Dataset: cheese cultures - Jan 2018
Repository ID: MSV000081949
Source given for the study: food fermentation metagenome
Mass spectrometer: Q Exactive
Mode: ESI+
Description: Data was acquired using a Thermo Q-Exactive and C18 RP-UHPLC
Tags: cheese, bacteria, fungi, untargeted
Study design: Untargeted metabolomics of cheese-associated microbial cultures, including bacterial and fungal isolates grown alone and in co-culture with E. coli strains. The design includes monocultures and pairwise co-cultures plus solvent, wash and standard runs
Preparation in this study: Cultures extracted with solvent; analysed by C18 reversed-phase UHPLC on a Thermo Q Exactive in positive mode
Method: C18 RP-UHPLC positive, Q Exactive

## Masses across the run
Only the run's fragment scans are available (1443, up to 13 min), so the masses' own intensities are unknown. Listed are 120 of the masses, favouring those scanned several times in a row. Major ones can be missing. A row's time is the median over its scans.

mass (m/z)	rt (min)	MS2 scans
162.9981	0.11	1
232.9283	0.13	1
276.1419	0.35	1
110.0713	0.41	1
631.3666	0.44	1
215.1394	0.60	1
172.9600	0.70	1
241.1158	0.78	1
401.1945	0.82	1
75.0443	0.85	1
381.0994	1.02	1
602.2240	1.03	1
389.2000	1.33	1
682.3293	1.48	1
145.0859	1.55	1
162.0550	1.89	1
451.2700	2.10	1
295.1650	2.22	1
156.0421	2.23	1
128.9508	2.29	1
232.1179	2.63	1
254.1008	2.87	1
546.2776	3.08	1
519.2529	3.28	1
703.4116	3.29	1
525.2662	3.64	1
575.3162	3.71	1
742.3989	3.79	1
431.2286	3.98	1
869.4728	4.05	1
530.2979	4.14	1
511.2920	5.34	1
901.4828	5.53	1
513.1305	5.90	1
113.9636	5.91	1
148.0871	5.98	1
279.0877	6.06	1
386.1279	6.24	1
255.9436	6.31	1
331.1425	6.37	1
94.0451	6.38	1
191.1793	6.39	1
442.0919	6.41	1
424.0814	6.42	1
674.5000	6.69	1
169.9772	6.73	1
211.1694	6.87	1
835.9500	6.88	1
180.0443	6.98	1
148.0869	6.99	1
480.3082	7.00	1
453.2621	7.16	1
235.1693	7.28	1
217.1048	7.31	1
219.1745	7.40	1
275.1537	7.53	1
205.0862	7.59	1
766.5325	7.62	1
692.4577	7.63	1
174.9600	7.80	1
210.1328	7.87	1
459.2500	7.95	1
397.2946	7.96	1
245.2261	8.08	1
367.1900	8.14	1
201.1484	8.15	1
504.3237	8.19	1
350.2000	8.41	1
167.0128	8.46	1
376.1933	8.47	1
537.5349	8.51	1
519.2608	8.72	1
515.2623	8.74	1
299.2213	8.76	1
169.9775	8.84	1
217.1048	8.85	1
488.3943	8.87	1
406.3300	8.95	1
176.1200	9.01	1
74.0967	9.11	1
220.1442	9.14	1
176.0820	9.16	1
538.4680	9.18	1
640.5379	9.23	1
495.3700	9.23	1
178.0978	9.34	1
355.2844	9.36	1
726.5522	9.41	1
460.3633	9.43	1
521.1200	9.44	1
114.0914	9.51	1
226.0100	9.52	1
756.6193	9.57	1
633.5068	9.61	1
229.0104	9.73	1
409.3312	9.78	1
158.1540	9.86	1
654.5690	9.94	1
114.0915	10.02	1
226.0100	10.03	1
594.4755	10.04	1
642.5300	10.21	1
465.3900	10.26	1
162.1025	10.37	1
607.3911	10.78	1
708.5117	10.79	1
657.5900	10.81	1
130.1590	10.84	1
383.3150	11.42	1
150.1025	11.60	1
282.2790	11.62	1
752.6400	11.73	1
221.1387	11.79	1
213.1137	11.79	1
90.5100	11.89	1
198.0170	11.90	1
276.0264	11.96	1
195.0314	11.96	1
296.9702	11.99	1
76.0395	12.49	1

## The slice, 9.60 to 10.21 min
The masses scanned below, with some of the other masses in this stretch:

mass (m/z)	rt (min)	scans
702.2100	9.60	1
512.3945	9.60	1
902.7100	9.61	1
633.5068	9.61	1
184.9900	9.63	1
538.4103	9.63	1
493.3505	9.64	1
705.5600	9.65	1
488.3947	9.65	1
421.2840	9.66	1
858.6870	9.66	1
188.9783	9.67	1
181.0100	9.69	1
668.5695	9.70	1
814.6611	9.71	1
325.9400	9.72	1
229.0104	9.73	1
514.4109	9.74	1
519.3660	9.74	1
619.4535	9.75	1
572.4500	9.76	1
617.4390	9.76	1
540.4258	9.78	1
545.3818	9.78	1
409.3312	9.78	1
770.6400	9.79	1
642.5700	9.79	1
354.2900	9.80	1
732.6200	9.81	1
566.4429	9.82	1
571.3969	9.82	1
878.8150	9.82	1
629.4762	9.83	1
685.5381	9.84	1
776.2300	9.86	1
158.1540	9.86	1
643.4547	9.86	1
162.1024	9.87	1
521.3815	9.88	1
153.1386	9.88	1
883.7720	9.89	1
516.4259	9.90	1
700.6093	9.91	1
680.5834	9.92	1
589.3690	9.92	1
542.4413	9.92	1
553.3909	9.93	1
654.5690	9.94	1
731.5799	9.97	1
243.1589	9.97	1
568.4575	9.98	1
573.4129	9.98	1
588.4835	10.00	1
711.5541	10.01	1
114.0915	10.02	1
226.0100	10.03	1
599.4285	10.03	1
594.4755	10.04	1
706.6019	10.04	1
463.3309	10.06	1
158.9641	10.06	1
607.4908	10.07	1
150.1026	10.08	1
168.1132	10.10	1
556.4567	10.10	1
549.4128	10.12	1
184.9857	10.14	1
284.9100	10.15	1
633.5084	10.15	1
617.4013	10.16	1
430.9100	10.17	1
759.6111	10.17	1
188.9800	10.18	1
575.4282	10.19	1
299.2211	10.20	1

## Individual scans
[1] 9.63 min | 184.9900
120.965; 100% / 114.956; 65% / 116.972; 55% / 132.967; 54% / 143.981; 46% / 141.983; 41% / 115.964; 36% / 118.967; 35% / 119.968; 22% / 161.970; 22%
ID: Reads as inorganic or metal-containing ion.

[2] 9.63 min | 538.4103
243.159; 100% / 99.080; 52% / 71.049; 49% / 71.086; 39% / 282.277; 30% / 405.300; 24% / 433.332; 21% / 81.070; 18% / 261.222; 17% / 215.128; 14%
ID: Tentative composition C31H56NO6+.
Peak formulas, by exact mass:
71.049 C4H7O+
71.086 C5H11+
81.070 C6H9+
99.080 C6H11O+
215.128 C11H19O4+
243.159 C13H23O4+
261.222 C18H29O+
405.300 C25H41O4+ (C6H15NO2 lost)
433.332 C27H45O4+ (C4H11NO2 lost)

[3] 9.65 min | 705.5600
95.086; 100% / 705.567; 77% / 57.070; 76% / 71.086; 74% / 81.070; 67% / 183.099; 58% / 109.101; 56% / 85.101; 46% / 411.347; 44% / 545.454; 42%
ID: Low-mass fragments fit 109.101 C8H13+, 95.086 C7H11+, 85.101 C6H13+, 81.070 C6H9+, 71.086 C5H11+, 57.070 C4H9+.

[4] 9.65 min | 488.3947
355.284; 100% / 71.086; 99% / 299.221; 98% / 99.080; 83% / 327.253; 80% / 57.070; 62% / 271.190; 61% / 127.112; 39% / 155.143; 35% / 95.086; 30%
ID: Tentative composition C27H54NO6+.
Peak formulas, by exact mass:
57.070 C4H9+
71.086 C5H11+
95.086 C7H11+
99.080 C6H11O+
127.112 C8H15O+
155.143 C10H19O+
271.190 C15H27O4+
299.221 C17H31O4+ (C10H23NO2 lost)
327.253 C19H35O4+ (C8H19NO2 lost)
355.284 C21H39O4+ (C6H15NO2 lost)

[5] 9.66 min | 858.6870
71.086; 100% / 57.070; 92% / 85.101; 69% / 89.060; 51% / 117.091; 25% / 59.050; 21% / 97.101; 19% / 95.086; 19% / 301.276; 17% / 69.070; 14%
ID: Ion C45H96NO13+, likely [M+NH4]+ of C45H92O13; structure open. Likely class: Organooxygen compounds.
Peak formulas, by exact mass:
57.070 C4H9+
59.050 C3H7O+
69.070 C5H9+
71.086 C5H11+
85.101 C6H13+
95.086 C7H11+
97.101 C7H13+
117.091 C6H13O2+
301.276 C21H35N+•
Candidates for C45H92O13 [M+NH4]+, with the chance of each:
CCCCCCCCCCCCOCCOCCOCCOCCOCCOCCOCCOCCOCCOCCOCCOCCOCCCCCCCCC (in silico) 13%
CCCCCCCCCCCCCCCOCC(C)OCC(C)OCC(C)OCC(C)OCC(C)OCC(C)OCCOCCOCCOCCOCCOCCO 7%
none of these 80%

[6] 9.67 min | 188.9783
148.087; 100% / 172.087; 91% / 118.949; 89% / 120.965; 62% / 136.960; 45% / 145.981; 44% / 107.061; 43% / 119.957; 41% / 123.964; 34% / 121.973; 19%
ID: Reads as inorganic or metal-containing ion. This scan alone may not settle the call.

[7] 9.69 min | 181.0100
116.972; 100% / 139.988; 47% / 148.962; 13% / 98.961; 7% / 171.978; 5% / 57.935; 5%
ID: Reads as inorganic or metal-containing ion.

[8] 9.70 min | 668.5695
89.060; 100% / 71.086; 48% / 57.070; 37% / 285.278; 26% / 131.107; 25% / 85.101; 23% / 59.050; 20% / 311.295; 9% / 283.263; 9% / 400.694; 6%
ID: Ion C36H78NO9+, likely [M+NH4]+ of C36H74O9; structure open. Likely class: Organooxygen compounds.
Peak formulas, by exact mass:
57.070 C4H9+
59.050 C3H7O+
71.086 C5H11+
85.101 C6H13+
131.107 C7H15O2+
283.263 C18H35O2+
285.278 C18H37O2+
311.295 C20H39O2+
Candidates for C36H74O9 [M+NH4]+, with the chance of each:
CCCCCCCCCCCCCCOCC(C)OCC(C)OCC(C)OCC(C)OCC(C)OCC(C)OCCOCCO 17%
CCCCCCCCCCCCCCCOCC(C)OCC(C)OCC(C)OCC(C)OCC(C)OCCOCCOCCO 8%
CCCCCCCCCCCCCCCCOCC(C)OCC(C)OCC(C)OCC(C)OCCOCCOCCOCCO (in silico) 3%
none of these 72%

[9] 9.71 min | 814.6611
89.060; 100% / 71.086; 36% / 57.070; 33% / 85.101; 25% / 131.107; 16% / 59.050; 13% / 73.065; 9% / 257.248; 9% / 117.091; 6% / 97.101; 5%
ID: Tentatively CCCCCCCCCCCCCCCCCCOCCOCCOCCCCCOCCOCCOCCOCCOCCOCCOCCOCCO or a related isomer (C43H88O12, [M+NH4]+).
Peak formulas, by exact mass:
57.070 C4H9+
59.050 C3H7O+
71.086 C5H11+
73.065 C4H9O+
85.101 C6H13+
97.101 C7H13+
117.091 C6H13O2+
131.107 C7H15O2+
257.248 C16H33O2+

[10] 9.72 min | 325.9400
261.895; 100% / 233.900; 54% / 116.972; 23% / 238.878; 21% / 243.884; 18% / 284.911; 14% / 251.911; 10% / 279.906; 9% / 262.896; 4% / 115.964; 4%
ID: Reads as inorganic or metal-containing ion.

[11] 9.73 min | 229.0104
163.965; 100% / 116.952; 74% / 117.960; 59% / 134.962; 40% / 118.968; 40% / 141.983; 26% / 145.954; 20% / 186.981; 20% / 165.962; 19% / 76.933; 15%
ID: Reads as inorganic or metal-containing ion.

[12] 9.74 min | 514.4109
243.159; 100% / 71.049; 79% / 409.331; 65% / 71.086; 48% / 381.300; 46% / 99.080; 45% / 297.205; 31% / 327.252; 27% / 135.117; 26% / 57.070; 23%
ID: Tentative composition C29H56NO6+.
Peak formulas, by exact mass:
57.070 C4H9+
71.049 C4H7O+
71.086 C5H11+
99.080 C6H11O+
135.117 C10H15+
243.159 C13H23O4+
297.205 C17H29O4+
327.252 C19H35O4+ (C10H21NO2 lost)
381.300 C23H41O4+ (C6H15NO2 lost)
409.331 C25H45O4+ (C4H11NO2 lost)

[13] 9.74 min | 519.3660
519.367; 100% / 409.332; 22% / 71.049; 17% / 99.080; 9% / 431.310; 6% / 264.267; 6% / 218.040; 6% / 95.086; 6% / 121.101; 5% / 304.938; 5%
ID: Tentative composition C29H52NaO6+.
Peak formulas, by exact mass:
71.049 C4H7O+
95.086 C7H11+
99.080 C6H11O+
121.101 C9H13+
409.332 C25H45O4+ (C4H7NaO2 lost)
519.367 precursor

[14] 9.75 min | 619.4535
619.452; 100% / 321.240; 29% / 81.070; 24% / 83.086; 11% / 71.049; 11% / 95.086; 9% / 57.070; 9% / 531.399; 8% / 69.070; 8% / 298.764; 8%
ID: Tentative composition C35H64NaO7+.
Peak formulas, by exact mass:
57.070 C4H9+
69.070 C5H9+
71.049 C4H7O+
81.070 C6H9+
83.086 C6H11+
95.086 C7H11+
321.240 C18H34NaO3+
619.452 precursor

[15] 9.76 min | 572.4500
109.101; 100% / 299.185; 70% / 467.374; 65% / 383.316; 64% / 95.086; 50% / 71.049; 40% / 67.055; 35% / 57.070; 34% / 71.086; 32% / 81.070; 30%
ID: Tentative composition C32H62NO7+.
Peak formulas, by exact mass:
57.070 C4H9+
67.055 C5H7+
71.049 C4H7O+
71.086 C5H11+
81.070 C6H9+
95.086 C7H11+
109.101 C8H13+
299.185 C16H27O5+
383.316 C23H43O4+ (C9H19NO3 lost)
467.374 C28H51O5+ (C4H11NO2 lost)

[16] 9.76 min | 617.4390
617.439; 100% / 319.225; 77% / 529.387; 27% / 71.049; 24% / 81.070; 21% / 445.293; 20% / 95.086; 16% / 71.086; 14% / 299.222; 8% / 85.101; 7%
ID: Low-mass fragments fit 95.086 C7H11+, 85.101 C6H13+, 81.070 C6H9+, 71.086 C5H11+, 71.049 C4H7O+. Ranked ion formulas (unconfirmed): C35H62NaO7+, score 0.23.

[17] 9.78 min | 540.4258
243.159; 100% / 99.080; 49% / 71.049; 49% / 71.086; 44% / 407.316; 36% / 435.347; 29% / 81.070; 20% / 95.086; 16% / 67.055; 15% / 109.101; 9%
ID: Tentative composition C31H58NO6+.
Peak formulas, by exact mass:
67.055 C5H7+
71.049 C4H7O+
71.086 C5H11+
81.070 C6H9+
95.086 C7H11+
99.080 C6H11O+
109.101 C8H13+
243.159 C13H23O4+
407.316 C25H43O4+ (C6H15NO2 lost)
435.347 C27H47O4+ (C4H11NO2 lost)

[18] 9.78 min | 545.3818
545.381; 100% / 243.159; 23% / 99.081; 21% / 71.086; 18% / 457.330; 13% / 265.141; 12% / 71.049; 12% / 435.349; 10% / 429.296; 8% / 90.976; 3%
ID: Tentative composition C31H54NaO6+.
Peak formulas, by exact mass:
71.049 C4H7O+
71.086 C5H11+
99.081 C6H11O+
243.159 C13H23O4+
265.141 C13H22NaO4+
429.296 C25H42NaO4+ (C6H12O2 lost)
435.349 C27H47O4+ (C4H7NaO2 lost)
545.381 precursor

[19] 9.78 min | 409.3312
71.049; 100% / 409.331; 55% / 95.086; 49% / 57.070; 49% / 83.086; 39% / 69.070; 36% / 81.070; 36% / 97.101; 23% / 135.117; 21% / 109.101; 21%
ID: Ion formula C25H45O4+; adduct and structure open.
Peak formulas, by exact mass:
57.070 C4H9+
69.070 C5H9+
71.049 C4H7O+
81.070 C6H9+
83.086 C6H11+
95.086 C7H11+
97.101 C7H13+
109.101 C8H13+
135.117 C10H15+
409.331 precursor

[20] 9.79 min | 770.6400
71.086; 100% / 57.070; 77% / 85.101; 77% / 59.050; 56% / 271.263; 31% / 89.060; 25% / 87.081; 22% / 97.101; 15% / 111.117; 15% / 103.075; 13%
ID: Ion C41H88NO11+, likely [M+NH4]+ of C41H84O11; structure open.
Peak formulas, by exact mass:
57.070 C4H9+
59.050 C3H7O+
71.086 C5H11+
85.101 C6H13+
87.081 C5H11O+
97.101 C7H13+
103.075 C5H11O2+
111.117 C8H15+
271.263 C17H35O2+
Candidates for C41H84O11 [M+NH4]+, with the chance of each:
CCCCCCCCCCCCCCCOCC(C)OCC(C)OCC(C)OCC(C)OCC(C)OCC(C)OCCOCCOCCOCCO 8%
CCCCCCCCCCCCCCOCC(C)OCC(C)OCC(C)OCC(C)OCC(C)OCC(C)OCC(C)OCCOCCOCCO (in silico) 3%
none of these 89%

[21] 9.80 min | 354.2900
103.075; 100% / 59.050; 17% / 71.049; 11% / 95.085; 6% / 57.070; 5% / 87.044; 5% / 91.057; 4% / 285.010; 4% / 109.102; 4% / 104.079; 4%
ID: Low-mass fragments fit 103.075 C5H11O2+, 95.085 C7H11+, 71.049 C4H7O+, 59.050 C3H7O+.

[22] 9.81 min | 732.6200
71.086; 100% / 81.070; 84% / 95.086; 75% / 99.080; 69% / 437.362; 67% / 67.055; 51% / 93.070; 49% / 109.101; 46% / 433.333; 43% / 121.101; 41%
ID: Tentative composition C44H84NaO6+.

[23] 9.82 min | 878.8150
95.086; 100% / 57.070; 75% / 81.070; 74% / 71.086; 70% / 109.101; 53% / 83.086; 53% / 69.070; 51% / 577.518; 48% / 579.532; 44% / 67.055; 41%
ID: triacylglycerol; TG 52:1; C55H104O6; [M+NH4]+.
Peak formulas, by exact mass:
57.070 C4H9+
67.055 C5H7+
69.070 C5H9+
71.086 C5H11+
81.070 C6H9+
83.086 C6H11+
95.086 C7H11+
109.101 C8H13+
577.518 C37H69O4+
579.532 C37H71O4+

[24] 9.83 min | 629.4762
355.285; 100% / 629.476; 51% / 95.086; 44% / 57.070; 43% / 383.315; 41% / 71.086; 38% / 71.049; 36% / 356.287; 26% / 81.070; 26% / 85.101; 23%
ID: Low-mass fragments fit 95.086 C7H11+, 85.101 C6H13+, 81.070 C6H9+, 71.086 C5H11+, 71.049 C4H7O+, 57.070 C4H9+.

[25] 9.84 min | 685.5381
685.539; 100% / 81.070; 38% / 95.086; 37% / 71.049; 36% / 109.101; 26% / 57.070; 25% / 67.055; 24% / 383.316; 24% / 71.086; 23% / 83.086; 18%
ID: Ion C41H74NaO6+, likely [M+Na]+ of C41H74O6; structure open. Likely class: Glycerolipids.
Peak formulas, by exact mass:
57.070 C4H9+
67.055 C5H7+
71.049 C4H7O+
71.086 C5H11+
81.070 C6H9+
83.086 C6H11+
95.086 C7H11+
109.101 C8H13+
383.316 C23H43O4+
685.539 precursor

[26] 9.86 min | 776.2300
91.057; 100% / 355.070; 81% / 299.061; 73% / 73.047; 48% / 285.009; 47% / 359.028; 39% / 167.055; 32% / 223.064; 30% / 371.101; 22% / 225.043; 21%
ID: Reads as siloxane background ion.

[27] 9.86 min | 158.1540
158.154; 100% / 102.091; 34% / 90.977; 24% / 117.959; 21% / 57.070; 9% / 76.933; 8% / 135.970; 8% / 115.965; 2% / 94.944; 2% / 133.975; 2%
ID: Ion C9H20NO+, likely [M+H]+ of C9H19NO; structure open.

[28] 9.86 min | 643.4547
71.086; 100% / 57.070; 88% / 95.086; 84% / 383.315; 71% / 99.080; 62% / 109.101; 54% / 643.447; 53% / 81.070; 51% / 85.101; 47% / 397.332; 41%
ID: Low-mass fragments fit 109.101 C8H13+, 99.080 C6H11O+, 95.086 C7H11+, 85.101 C6H13+, 81.070 C6H9+, 71.086 C5H11+, 57.070 C4H9+.

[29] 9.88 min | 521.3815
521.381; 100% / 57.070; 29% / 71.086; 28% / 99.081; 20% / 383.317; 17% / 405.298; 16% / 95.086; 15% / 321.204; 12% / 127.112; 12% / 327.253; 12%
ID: Tentative composition C29H54NaO6+.
Peak formulas, by exact mass:
57.070 C4H9+
71.086 C5H11+
95.086 C7H11+
99.081 C6H11O+
127.112 C8H15O+
321.204 C17H30NaO4+
327.253 C19H35O4+ (C10H19NaO2 lost)
383.317 C23H43O4+ (C6H11NaO2 lost)
405.298 C23H42NaO4+ (C6H12O2 lost)
521.381 precursor

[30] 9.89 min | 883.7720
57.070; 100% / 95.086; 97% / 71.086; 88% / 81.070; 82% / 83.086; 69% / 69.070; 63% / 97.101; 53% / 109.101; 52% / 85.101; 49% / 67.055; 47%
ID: Appears at about the same time as scan 23, and the two masses fit one molecule, C55H104O6, as [M+NH4]+ there and [M+Na]+ here. So this ion is probably C55H104NaO6+.
Peak formulas, by exact mass:
57.070 C4H9+
67.055 C5H7+
69.070 C5H9+
71.086 C5H11+
81.070 C6H9+
83.086 C6H11+
85.101 C6H13+
95.086 C7H11+
97.101 C7H13+
109.101 C8H13+

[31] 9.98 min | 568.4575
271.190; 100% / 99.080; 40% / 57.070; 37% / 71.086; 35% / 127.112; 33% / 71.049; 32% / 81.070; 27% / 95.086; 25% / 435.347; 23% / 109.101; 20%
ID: Level 3: TG 30:2 | C33H58O6 | [M+NH4]+.
Peak formulas, by exact mass:
57.070 C4H9+
71.049 C4H7O+
71.086 C5H11+
81.070 C6H9+
95.086 C7H11+
99.080 C6H11O+
109.101 C8H13+
127.112 C8H15O+
271.190 C15H27O4+
435.347 C27H47O4+ (C6H15NO2 lost)

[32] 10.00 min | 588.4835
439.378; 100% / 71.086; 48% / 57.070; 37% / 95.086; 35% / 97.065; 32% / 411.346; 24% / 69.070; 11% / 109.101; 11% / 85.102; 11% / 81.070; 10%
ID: Tentative composition C33H66NO7+.
Peak formulas, by exact mass:
57.070 C4H9+
69.070 C5H9+
71.086 C5H11+
81.070 C6H9+
85.102 C6H13+
95.086 C7H11+
97.065 C6H9O+
109.101 C8H13+
411.346 C25H47O4+ (C8H19NO3 lost)
439.378 C27H51O4+ (C6H15NO3 lost)

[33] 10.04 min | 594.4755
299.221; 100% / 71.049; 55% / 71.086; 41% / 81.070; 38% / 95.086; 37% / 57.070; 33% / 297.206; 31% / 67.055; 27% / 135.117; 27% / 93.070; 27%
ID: Lipid: TG 32:3 (C35H60O6, [M+NH4]+).
Peak formulas, by exact mass:
57.070 C4H9+
67.055 C5H7+
71.049 C4H7O+
71.086 C5H11+
81.070 C6H9+
93.070 C7H9+
95.086 C7H11+
135.117 C10H15+
297.206 C17H29O4+
299.221 C17H31O4+

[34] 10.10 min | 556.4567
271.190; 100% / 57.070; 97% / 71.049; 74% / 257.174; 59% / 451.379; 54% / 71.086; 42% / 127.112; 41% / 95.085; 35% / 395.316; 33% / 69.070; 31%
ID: Tentative composition C32H62NO6+.
Peak formulas, by exact mass:
57.070 C4H9+
69.070 C5H9+
71.049 C4H7O+
71.086 C5H11+
95.085 C7H11+
127.112 C8H15O+
257.174 C14H25O4+
271.190 C15H27O4+
395.316 C24H43O4+ (C8H19NO2 lost)
451.379 C28H51O4+ (C4H11NO2 lost)

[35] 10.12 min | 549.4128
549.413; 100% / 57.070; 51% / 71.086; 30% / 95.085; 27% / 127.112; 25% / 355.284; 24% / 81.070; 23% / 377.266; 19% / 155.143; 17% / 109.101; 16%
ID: Ion C31H58NaO6+, likely [M+Na]+ of C31H58O6; structure open. Likely class: Glycerolipids.
Peak formulas, by exact mass:
57.070 C4H9+
71.086 C5H11+
81.070 C6H9+
95.085 C7H11+
109.101 C8H13+
127.112 C8H15O+
155.143 C10H19O+
355.284 C21H39O4+ (C10H19NaO2 lost)
377.266 C21H38NaO4+ (C10H20O2 lost)
549.413 precursor

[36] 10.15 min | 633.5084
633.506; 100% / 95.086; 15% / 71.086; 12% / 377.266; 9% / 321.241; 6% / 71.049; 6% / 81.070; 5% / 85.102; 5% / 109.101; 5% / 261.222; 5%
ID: Tentative composition C39H69O6+.
Peak formulas, by exact mass:
71.049 C4H7O+
71.086 C5H11+
81.070 C6H9+
85.102 C6H13+
95.086 C7H11+
109.101 C8H13+
261.222 C18H29O+
633.506 precursor

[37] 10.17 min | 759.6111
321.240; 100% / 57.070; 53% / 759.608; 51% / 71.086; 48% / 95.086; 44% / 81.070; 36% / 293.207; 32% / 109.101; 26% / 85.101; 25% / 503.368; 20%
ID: Low-mass fragments fit 109.101 C8H13+, 95.086 C7H11+, 85.101 C6H13+, 81.070 C6H9+, 71.086 C5H11+, 57.070 C4H9+. Ranked ion formulas (unconfirmed): C42H83N2O9+, score 0.19.

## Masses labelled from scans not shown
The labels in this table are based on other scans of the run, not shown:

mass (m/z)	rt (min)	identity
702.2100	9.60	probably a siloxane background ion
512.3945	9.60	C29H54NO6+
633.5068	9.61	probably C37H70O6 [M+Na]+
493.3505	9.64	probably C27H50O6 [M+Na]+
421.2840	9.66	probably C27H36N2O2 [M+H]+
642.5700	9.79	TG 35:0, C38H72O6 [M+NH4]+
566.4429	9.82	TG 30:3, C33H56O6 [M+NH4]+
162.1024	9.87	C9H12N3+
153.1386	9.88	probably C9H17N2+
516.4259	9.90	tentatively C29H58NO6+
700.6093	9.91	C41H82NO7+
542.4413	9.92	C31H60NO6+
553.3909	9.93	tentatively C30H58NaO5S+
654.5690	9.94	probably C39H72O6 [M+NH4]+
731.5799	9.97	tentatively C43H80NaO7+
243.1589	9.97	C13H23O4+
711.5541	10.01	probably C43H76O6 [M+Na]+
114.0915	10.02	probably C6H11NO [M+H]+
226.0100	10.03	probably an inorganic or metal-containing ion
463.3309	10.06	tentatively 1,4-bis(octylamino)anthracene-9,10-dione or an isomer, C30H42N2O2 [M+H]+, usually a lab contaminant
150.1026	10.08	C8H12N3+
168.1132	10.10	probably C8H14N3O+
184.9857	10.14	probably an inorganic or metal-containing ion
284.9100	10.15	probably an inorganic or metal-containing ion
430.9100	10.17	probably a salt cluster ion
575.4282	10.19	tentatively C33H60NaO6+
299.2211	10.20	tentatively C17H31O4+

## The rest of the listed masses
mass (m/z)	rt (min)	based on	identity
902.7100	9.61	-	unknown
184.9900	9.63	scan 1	probably an inorganic or metal-containing ion
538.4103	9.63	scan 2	tentatively C31H56NO6+
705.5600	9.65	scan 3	unknown
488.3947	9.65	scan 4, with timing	probably [M+NH4]+ of the molecule that gives 493.3505 (C27H50O6)
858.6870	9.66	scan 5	probably C45H92O13 [M+NH4]+
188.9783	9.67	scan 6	probably an inorganic or metal-containing ion
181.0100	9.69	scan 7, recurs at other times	probably an inorganic or metal-containing ion (perhaps background, or a peak's tail)
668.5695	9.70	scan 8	probably C36H74O9 [M+NH4]+
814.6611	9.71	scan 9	tentatively CCCCCCCCCCCCCCCCCCOCCOCCOCCCCCOCCOCCOCCOCCOCCOCCOCCOCCO or an isomer, C43H88O12 [M+NH4]+, usually a lab contaminant
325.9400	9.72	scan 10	probably an inorganic or metal-containing ion
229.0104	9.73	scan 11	probably an inorganic or metal-containing ion
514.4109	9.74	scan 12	tentatively C29H56NO6+
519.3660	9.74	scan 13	tentatively C29H52NaO6+
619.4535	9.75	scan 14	tentatively C35H64NaO7+
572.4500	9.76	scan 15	tentatively C32H62NO7+
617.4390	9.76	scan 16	unknown
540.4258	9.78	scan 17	tentatively C31H58NO6+
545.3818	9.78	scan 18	tentatively C31H54NaO6+
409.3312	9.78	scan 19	C25H45O4+
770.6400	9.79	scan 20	probably C41H84O11 [M+NH4]+
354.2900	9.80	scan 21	unknown
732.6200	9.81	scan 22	perhaps an isotope peak of C44H84NaO6+
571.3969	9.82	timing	probably [M+Na]+ of the molecule that gives 566.4429 (TG 30:3)
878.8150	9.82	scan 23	TG 52:1, C55H104O6 [M+NH4]+
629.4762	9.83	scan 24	unknown
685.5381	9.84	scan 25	probably C41H74O6 [M+Na]+
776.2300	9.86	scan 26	probably a siloxane background ion
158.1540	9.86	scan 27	probably C9H19NO [M+H]+
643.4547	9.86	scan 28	unknown
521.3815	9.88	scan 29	tentatively C29H54NaO6+
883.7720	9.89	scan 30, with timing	probably [M+Na]+ of the molecule that gives 878.8150 (TG 52:1)
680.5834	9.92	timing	probably [M+NH4]+ of the molecule that gives 685.5381 (C41H74O6)
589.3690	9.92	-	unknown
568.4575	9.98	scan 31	TG 30:2, C33H58O6 [M+NH4]+
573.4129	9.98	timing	probably [M+Na]+ of the molecule that gives 568.4575 (TG 30:2)
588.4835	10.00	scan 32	tentatively C33H66NO7+
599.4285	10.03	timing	probably [M+Na]+ of the molecule that gives 594.4755 (TG 32:3)
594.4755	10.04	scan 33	TG 32:3, C35H60O6 [M+NH4]+
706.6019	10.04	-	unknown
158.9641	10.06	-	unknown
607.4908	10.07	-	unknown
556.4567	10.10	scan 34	tentatively C32H62NO6+
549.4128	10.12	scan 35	probably C31H58O6 [M+Na]+
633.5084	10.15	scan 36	tentatively C39H69O6+
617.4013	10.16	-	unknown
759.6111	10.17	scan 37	unknown
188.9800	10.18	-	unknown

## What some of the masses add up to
- At 9.64 min, 2 masses probably come from one molecule, C27H50O6: 493.3505 [M+Na]+ and 488.3947 [M+NH4]+.
- At 9.82 min, 2 masses probably come from one molecule, TG 30:3 (C33H56O6): 566.4429 [M+NH4]+ and 571.3969 [M+Na]+.
- At 9.82 min, 2 masses probably come from one molecule, TG 52:1 (C55H104O6): 878.8150 [M+NH4]+ and 883.7720 [M+Na]+.
- At 9.84 min, 2 masses probably come from one molecule, C41H74O6: 685.5381 [M+Na]+ and 680.5834 [M+NH4]+.
- At 9.98 min, 2 masses probably come from one molecule, TG 30:2 (C33H58O6): 568.4575 [M+NH4]+ and 573.4129 [M+Na]+.
- At 10.04 min, 2 masses probably come from one molecule, TG 32:3 (C35H60O6): 594.4755 [M+NH4]+ and 599.4285 [M+Na]+.